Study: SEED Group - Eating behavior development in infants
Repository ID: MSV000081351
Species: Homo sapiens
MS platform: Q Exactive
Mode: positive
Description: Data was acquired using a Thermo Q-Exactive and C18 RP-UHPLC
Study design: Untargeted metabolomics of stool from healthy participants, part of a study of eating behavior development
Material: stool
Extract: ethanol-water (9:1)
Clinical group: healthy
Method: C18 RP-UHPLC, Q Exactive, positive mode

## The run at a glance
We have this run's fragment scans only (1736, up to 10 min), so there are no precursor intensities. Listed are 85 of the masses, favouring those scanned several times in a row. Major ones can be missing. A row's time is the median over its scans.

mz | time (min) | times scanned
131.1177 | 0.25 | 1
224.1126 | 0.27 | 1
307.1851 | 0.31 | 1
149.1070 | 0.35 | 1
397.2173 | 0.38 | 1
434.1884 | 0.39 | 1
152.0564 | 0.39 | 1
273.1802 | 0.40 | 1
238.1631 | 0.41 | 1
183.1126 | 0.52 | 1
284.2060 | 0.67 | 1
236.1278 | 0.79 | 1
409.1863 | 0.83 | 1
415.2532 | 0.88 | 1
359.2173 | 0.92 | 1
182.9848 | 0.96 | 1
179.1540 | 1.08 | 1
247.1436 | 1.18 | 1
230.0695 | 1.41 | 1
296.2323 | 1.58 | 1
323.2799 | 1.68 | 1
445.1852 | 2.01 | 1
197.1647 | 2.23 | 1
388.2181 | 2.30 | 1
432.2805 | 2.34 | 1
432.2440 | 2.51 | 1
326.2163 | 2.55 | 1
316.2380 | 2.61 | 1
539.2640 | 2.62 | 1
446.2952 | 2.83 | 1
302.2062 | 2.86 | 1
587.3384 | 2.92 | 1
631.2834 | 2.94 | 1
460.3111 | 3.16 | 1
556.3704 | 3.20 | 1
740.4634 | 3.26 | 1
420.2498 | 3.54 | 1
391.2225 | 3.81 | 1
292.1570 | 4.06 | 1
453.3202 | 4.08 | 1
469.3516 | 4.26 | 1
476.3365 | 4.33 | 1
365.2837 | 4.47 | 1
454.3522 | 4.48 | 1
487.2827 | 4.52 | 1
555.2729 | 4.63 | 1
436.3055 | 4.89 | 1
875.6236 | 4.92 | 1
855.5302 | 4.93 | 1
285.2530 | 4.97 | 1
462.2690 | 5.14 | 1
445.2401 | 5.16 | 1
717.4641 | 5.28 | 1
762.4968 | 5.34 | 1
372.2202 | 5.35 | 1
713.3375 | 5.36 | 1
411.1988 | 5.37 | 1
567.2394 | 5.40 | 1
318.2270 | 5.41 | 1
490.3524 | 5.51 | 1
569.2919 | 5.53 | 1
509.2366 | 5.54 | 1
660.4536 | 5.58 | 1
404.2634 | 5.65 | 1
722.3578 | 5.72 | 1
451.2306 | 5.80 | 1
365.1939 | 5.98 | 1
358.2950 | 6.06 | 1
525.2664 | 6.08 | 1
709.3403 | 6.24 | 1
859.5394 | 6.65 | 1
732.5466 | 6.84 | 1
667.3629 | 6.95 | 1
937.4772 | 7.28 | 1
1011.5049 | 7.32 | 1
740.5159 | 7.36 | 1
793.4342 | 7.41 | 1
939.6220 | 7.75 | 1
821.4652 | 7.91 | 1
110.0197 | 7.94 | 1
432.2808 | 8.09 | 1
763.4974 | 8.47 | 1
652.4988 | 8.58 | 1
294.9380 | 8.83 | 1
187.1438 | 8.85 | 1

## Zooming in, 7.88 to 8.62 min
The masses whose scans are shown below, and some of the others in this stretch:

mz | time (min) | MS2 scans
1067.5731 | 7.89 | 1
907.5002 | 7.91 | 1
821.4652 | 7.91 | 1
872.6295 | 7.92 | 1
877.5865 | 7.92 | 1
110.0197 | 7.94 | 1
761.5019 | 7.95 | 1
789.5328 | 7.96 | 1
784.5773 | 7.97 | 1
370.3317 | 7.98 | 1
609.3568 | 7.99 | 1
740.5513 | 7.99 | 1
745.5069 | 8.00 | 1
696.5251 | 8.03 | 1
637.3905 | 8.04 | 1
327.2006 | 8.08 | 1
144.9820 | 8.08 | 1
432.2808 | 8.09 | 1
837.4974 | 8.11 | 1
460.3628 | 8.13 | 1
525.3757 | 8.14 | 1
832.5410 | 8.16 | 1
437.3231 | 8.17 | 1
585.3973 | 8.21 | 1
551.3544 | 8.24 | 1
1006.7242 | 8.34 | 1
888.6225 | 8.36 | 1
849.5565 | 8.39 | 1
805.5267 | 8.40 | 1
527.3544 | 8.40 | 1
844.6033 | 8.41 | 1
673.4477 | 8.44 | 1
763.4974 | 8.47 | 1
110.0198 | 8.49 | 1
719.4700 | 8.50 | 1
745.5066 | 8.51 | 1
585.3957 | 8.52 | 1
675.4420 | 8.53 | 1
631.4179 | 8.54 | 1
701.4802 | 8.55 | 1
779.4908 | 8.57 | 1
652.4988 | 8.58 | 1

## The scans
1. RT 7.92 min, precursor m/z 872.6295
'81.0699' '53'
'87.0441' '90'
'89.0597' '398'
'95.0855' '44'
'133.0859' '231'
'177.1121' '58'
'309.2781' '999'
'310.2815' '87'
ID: C44H90NO15+; most likely C44H86O15 as [M+NH4]+. No structure assigned.
Possible structures for C44H86O15 [M+NH4]+ (probability):
CCCCCCCCC=CCCCCCCCC(=O)OCCOCCOCCOCCOCCOCCOCCOCCOCCOCCOCCOCCOCCO (in silico) 0.20
something else 0.80
Peak assignments:
81.0699 C6H9+
87.0441 C4H7O2+
89.0597 C4H9O2+
95.0855 C7H11+
177.1121 C8H17O4+
309.2781 C20H37O2+

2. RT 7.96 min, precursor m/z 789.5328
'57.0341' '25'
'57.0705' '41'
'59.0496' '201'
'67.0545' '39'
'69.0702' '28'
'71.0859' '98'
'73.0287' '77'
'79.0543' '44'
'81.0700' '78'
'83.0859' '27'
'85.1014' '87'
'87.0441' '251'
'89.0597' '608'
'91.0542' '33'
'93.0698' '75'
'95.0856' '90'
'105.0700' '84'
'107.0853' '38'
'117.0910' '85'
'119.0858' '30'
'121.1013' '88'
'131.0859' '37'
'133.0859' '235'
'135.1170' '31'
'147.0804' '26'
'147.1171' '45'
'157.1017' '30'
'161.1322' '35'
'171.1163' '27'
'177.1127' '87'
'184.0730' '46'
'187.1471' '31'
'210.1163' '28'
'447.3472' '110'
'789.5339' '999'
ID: C40H78NaO13+; most likely C40H78O13 as [M+Na]+. No structure assigned. This ion alone may not settle the call.
Peak assignments:
57.0341 C3H5O+
57.0705 C4H9+
59.0496 C3H7O+
67.0545 C5H7+
69.0702 C5H9+
71.0859 C5H11+
73.0287 C3H5O2+
79.0543 C6H7+
81.0700 C6H9+
83.0859 C6H11+
85.1014 C6H13+
87.0441 C4H7O2+
89.0597 C4H9O2+
91.0542 C7H7+
93.0698 C7H9+
95.0856 C7H11+
105.0700 C8H9+
107.0853 C8H11+
117.0910 C6H13O2+
119.0858 C9H11+
121.1013 C9H13+
131.0859 C10H11+
135.1170 C10H15+
147.0804 C10H11O+
147.1171 C11H15+
157.1017 C12H13+
161.1322 C12H17+
171.1163 C13H15+
177.1127 C8H17O4+
187.1471 C14H19+
789.5339 C40H78NaO13+ (precursor)

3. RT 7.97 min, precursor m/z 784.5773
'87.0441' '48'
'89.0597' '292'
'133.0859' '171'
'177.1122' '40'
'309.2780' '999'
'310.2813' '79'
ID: Elutes with scan 2, and together they fit one molecule, C40H78O13, as [M+Na]+ there and [M+NH4]+ here. So this ion is probably C40H82NO13+.
Possible structures for C40H78O13 [M+NH4]+ (probability):
CCCCCCCCC=CCCCCCCCC(=O)OCCOCCOCCOCCOCCOCCOCCOCCOCCOCCOCCO (in silico) 0.20
something else 0.80
Peak assignments:
87.0441 C4H7O2+
89.0597 C4H9O2+
177.1122 C8H17O4+
309.2780 C20H37O2+

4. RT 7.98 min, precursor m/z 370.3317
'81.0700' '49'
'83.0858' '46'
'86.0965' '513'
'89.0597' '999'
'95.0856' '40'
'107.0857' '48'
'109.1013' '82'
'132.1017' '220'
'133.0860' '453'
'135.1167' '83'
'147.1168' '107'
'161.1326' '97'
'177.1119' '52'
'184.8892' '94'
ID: [M+H]+ of C22H43NO3; probably Leu-C16:0, CCCCCCCCCCCCCCCC(=O)NC(CC(C)C)C(=O)O or a near isomer. Likely class: Carboxylic acids and derivatives.
Possible structures for C22H43NO3 [M+H]+ (probability):
Leu-C16:0, CCCCCCCCCCCCCCCC(=O)NC(CC(C)C)C(=O)O 0.37
N-Palmitoyl isoleucine, CCCCCCCCCCCCCCCC(=O)NC(C(=O)O)C(C)CC 0.09
something else 0.54
Peak assignments:
81.0700 C6H9+
83.0858 C6H11+
86.0965 C5H12N+
95.0856 C7H11+
107.0857 C8H11+
109.1013 C8H13+
132.1017 C6H14NO2+
135.1167 C10H15+
147.1168 C11H15+
161.1326 C12H17+

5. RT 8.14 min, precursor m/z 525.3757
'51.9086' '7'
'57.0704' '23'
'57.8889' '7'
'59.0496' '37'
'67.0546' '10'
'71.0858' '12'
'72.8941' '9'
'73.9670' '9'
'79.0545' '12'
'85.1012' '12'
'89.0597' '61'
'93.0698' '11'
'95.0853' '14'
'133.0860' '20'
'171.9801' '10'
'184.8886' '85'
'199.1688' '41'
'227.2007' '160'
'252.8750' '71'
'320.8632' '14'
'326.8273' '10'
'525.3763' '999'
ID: C28H54NaO7+; most likely C28H54O7 as [M+Na]+. No structure assigned. This ion alone may not settle the call.
Peak assignments:
57.0704 C4H9+
59.0496 C3H7O+
67.0546 C5H7+
71.0858 C5H11+
79.0545 C6H7+
85.1012 C6H13+
93.0698 C7H9+
95.0853 C7H11+
199.1688 C12H23O2+
227.2007 C14H27O2+
525.3763 C28H54NaO7+ (precursor)

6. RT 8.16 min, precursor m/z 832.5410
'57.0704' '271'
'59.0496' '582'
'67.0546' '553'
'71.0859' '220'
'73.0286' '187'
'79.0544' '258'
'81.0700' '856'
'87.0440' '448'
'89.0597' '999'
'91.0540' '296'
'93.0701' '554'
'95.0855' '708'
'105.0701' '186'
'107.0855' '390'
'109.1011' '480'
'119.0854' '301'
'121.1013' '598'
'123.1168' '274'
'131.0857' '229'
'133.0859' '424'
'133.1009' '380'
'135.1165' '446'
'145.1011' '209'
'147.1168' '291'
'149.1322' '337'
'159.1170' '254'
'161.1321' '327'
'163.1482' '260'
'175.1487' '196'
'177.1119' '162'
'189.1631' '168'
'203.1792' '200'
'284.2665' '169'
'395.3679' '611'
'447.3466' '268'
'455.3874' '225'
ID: C43H78NO14+ fits the precursor's mass; [M+NH4]+ of C43H74O14. Structure not assigned.
Peak assignments:
57.0704 C4H9+
59.0496 C3H7O+
67.0546 C5H7+
71.0859 C5H11+
73.0286 C3H5O2+
79.0544 C6H7+
81.0700 C6H9+
87.0440 C4H7O2+
89.0597 C4H9O2+
91.0540 C7H7+
93.0701 C7H9+
95.0855 C7H11+
105.0701 C8H9+
107.0855 C8H11+
109.1011 C8H13+
119.0854 C9H11+
121.1013 C9H13+
123.1168 C9H15+
131.0857 C10H11+
135.1165 C10H15+
145.1011 C11H13+
147.1168 C11H15+
149.1322 C11H17+
159.1170 C12H15+
161.1321 C12H17+
163.1482 C12H19+
175.1487 C13H19+
177.1119 C8H17O4+
189.1631 C14H21+
203.1792 C15H23+
395.3679 C29H47+
447.3466 C28H47O4+
455.3874 C31H51O2+

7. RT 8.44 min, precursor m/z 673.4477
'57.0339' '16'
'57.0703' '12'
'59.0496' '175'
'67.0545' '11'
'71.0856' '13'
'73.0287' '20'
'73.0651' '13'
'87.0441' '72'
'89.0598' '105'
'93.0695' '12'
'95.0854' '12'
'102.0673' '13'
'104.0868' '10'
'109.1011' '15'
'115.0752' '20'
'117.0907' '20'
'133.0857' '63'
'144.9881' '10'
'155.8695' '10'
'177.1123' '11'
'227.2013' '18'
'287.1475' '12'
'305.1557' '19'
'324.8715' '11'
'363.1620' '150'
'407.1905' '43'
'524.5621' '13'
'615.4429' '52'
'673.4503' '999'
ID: Tentatively CCCCCCCCCCCCCCCCCC(=O)OCCOCCOCCOCCOCCOCCOCCOCC(=O)O or a related isomer (C34H66O11, [M+Na]+).
Possible structures for C34H66O11 [M+Na]+ (probability):
CCCCCCCCCCCCCCCCCC(=O)OCCOCCOCCOCCOCCOCCOCCOCC(=O)O 0.39
something else 0.61
Peak assignments:
57.0339 C3H5O+
57.0703 C4H9+
59.0496 C3H7O+
67.0545 C5H7+
71.0856 C5H11+
73.0287 C3H5O2+
73.0651 C4H9O+
87.0441 C4H7O2+
89.0598 C4H9O2+
93.0695 C7H9+
95.0854 C7H11+
109.1011 C8H13+
115.0752 C6H11O2+
117.0907 C6H13O2+
177.1123 C8H17O4+
227.2013 C14H27O2+
363.1620 C14H28NaO9+
407.1905 C18H31O10+
615.4429 C32H64NaO9+ loss of C2H2O2
673.4503 C34H66NaO11+ (precursor)

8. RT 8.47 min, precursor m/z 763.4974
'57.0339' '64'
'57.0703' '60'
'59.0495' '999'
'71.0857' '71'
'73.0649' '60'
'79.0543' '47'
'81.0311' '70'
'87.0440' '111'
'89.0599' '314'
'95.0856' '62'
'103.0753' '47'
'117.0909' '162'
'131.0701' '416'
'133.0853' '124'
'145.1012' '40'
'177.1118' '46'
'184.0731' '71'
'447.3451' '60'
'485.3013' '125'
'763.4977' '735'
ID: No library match. No formula scored well. Small ions: 131.0701 C6H11O3+, 117.0909 C6H13O2+, 95.0856 C7H11+, 89.0599 C4H9O2+, 87.0440 C4H7O2+, 73.0649 C4H9O+, 71.0857 C5H11+, 59.0495 C3H7O+, 57.0703 C4H9+, 57.0339 C3H5O+.

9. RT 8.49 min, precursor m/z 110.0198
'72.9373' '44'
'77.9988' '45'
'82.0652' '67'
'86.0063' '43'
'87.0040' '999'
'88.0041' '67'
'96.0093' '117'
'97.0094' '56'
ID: Likely inorganic or metal-containing ion.

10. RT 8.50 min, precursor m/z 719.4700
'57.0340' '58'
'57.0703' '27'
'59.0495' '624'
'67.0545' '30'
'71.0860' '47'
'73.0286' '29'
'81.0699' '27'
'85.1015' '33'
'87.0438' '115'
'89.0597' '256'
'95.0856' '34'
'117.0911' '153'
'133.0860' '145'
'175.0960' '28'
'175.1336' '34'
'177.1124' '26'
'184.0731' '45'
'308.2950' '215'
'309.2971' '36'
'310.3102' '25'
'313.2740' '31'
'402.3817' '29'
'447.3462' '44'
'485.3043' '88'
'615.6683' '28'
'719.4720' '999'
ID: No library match. No formula scored well. Small ions: 117.0911 C6H13O2+, 95.0856 C7H11+, 89.0597 C4H9O2+, 87.0438 C4H7O2+, 85.1015 C6H13+, 71.0860 C5H11+, 59.0495 C3H7O+, 57.0340 C3H5O+.

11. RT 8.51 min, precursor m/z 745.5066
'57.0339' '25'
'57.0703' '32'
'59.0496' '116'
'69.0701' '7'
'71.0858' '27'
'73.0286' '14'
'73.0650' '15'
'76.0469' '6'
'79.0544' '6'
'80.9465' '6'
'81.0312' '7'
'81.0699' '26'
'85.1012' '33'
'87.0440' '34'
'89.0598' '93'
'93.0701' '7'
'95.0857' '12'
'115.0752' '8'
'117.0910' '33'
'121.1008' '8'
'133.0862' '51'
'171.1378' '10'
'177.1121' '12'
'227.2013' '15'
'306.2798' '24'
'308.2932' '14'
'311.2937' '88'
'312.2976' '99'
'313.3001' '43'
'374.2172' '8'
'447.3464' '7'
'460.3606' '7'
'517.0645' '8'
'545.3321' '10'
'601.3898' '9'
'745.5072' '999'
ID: Ion formula probably C38H74NaO12+.
Peak assignments:
57.0339 C3H5O+
57.0703 C4H9+
59.0496 C3H7O+
69.0701 C5H9+
71.0858 C5H11+
73.0286 C3H5O2+
73.0650 C4H9O+
79.0544 C6H7+
81.0312 C3H6NaO+
81.0699 C6H9+
85.1012 C6H13+
87.0440 C4H7O2+
89.0598 C4H9O2+
93.0701 C7H9+
95.0857 C7H11+
115.0752 C6H11O2+
117.0910 C6H13O2+
121.1008 C9H13+
171.1378 C10H19O2+
177.1121 C8H17O4+
227.2013 C14H27O2+
311.2937 C20H39O2+
601.3898 C30H58NaO10+ loss of C8H16O2
745.5072 C38H74NaO12+ (precursor)

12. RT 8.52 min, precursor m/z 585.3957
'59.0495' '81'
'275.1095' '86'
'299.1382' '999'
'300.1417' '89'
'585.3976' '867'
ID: Ion formula probably C30H58NaO9+. This scan alone may not settle the call.

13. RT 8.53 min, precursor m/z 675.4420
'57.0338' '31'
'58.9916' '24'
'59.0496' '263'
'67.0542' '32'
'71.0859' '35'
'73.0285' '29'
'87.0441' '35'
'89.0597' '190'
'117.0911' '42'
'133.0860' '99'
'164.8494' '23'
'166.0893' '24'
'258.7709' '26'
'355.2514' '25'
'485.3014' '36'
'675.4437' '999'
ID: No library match. No formula scored well. Small ions: 117.0911 C6H13O2+, 89.0597 C4H9O2+, 87.0441 C4H7O2+, 73.0285 C3H5O2+, 71.0859 C5H11+, 67.0542 C5H7+, 59.0496 C3H7O+, 57.0338 C3H5O+.

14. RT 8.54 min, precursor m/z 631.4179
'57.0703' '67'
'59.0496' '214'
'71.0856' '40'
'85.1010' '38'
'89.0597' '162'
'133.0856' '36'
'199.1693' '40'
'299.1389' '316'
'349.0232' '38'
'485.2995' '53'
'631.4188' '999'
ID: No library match. No formula scored well. Small ions: 89.0597 C4H9O2+, 85.1010 C6H13+, 71.0856 C5H11+, 59.0496 C3H7O+, 57.0703 C4H9+.

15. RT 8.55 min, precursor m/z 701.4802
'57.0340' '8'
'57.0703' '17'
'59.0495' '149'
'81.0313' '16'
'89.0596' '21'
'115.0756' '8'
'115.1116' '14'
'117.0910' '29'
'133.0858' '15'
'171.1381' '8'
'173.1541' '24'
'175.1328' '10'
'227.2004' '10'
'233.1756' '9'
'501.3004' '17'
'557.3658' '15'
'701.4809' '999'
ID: Ion formula probably C36H70NaO11+. This ion alone may not settle the call.
Peak assignments:
57.0340 C3H5O+
57.0703 C4H9+
59.0495 C3H7O+
81.0313 C3H6NaO+
89.0596 C4H9O2+
115.0756 C6H11O2+
115.1116 C7H15O+
117.0910 C6H13O2+
171.1381 C10H19O2+
173.1541 C10H21O2+
175.1328 C9H19O3+
227.2004 C14H27O2+
233.1756 C12H25O4+
557.3658 C28H54NaO9+ loss of C8H16O2
701.4809 C36H70NaO11+ (precursor)

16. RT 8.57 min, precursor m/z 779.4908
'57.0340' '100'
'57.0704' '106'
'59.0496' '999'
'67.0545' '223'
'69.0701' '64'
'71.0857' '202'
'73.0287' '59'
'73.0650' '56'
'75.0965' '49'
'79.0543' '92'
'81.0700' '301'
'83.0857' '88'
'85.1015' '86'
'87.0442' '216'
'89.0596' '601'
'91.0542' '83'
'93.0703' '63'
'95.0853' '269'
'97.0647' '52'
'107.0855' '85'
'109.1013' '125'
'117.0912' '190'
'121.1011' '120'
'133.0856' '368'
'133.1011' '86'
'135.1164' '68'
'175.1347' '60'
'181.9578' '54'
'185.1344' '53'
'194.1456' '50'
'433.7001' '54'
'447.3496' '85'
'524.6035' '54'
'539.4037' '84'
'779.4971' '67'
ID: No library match. No formula scored well. Small ions: 135.1164 C10H15+, 121.1011 C9H13+, 117.0912 C6H13O2+, 109.1013 C8H13+, 107.0855 C8H11+, 97.0647 C6H9O+, 95.0853 C7H11+, 93.0703 C7H9+, 91.0542 C7H7+, 89.0596 C4H9O2+, 87.0442 C4H7O2+, 85.1015 C6H13+, 83.0857 C6H11+, 81.0700 C6H9+, 79.0543 C6H7+, 73.0650 C4H9O+, 73.0287 C3H5O2+, 71.0857 C5H11+, 69.0701 C5H9+, 67.0545 C5H7+, 59.0496 C3H7O+, 57.0704 C4H9+, 57.0340 C3H5O+.

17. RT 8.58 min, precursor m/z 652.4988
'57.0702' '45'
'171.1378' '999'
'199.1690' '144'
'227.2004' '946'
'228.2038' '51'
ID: Tentatively CCCCCCCCCCCC(=O)OCCOCCOCCOCCOCCOCCOCCOC(=O)CCCCCCC or a related isomer (C34H66O10, [M+NH4]+). Likely class: Fatty Acyls.
Peak assignments:
57.0702 C4H9+
171.1378 C10H19O2+
199.1690 C12H23O2+
227.2004 C14H27O2+

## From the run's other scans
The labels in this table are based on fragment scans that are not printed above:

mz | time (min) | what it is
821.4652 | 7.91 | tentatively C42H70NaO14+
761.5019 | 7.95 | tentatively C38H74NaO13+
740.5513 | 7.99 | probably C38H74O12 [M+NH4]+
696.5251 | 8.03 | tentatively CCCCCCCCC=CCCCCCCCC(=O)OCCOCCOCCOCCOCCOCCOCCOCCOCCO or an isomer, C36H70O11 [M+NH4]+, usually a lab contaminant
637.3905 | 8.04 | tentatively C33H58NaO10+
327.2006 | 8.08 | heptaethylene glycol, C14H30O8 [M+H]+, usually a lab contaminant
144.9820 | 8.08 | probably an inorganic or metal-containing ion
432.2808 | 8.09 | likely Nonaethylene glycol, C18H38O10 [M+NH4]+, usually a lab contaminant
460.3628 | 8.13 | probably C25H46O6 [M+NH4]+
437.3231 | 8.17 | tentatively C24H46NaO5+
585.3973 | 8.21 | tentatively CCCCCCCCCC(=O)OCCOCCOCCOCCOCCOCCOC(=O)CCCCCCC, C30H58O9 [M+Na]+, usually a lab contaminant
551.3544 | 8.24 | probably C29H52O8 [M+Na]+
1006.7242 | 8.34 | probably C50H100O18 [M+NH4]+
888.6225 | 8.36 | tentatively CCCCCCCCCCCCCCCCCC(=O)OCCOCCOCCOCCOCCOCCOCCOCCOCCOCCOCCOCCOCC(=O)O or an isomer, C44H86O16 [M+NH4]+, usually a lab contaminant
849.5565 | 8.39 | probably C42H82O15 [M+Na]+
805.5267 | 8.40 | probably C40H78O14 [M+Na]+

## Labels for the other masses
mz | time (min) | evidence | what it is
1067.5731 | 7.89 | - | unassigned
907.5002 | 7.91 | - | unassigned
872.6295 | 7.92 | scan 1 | probably C44H86O15 [M+NH4]+
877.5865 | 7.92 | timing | probably [M+Na]+ of the molecule that gives 872.6295 (C44H86O15)
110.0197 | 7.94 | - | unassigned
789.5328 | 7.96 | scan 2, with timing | probably [M+Na]+ of the molecule that gives 784.5773 (C40H78O13)
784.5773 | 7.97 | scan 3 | probably C40H78O13 [M+NH4]+
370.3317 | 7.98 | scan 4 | likely Leu-C16:0 or an isomer, C22H43NO3 [M+H]+
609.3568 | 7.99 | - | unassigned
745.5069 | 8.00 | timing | probably [M+Na]+ of the molecule that gives 740.5513 (C38H74O12)
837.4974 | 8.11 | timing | probably [M+Na]+ of the molecule that gives 832.5410 (C43H74O14)
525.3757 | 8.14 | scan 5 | probably C28H54O7 [M+Na]+
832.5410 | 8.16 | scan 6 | probably C43H74O14 [M+NH4]+
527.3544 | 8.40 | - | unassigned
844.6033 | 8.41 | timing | probably [M+NH4]+ of the molecule that gives 849.5565 (C42H82O15)
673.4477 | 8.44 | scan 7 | tentatively CCCCCCCCCCCCCCCCCC(=O)OCCOCCOCCOCCOCCOCCOCCOCC(=O)O or an isomer, C34H66O11 [M+Na]+, usually a lab contaminant
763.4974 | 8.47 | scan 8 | unassigned
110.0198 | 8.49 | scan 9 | probably an inorganic or metal-containing ion
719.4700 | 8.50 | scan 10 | unassigned
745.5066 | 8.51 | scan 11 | tentatively C38H74NaO12+
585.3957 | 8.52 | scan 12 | tentatively C30H58NaO9+
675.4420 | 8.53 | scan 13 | unassigned
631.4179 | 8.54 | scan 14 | unassigned
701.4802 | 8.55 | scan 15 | tentatively C36H70NaO11+
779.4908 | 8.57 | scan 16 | unassigned
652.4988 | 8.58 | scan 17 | tentatively CCCCCCCCCCCC(=O)OCCOCCOCCOCCOCCOCCOCCOC(=O)CCCCCCC or an isomer, C34H66O10 [M+NH4]+, usually a lab contaminant

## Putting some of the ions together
- At 7.92 min, 2 masses probably come from one molecule, C44H86O15: 872.6295 [M+NH4]+ and 877.5865 [M+Na]+.
- At 7.97 min, 2 masses probably come from one molecule, C40H78O13: 784.5773 [M+NH4]+ and 789.5328 [M+Na]+.
- At 7.99 min, 2 masses probably come from one molecule, C38H74O12: 740.5513 [M+NH4]+ and 745.5069 [M+Na]+.
- At 8.16 min, 2 masses probably come from one molecule, C43H74O14: 832.5410 [M+NH4]+ and 837.4974 [M+Na]+.
- At 8.39 min, 2 masses probably come from one molecule, C42H82O15: 849.5565 [M+Na]+ and 844.6033 [M+NH4]+.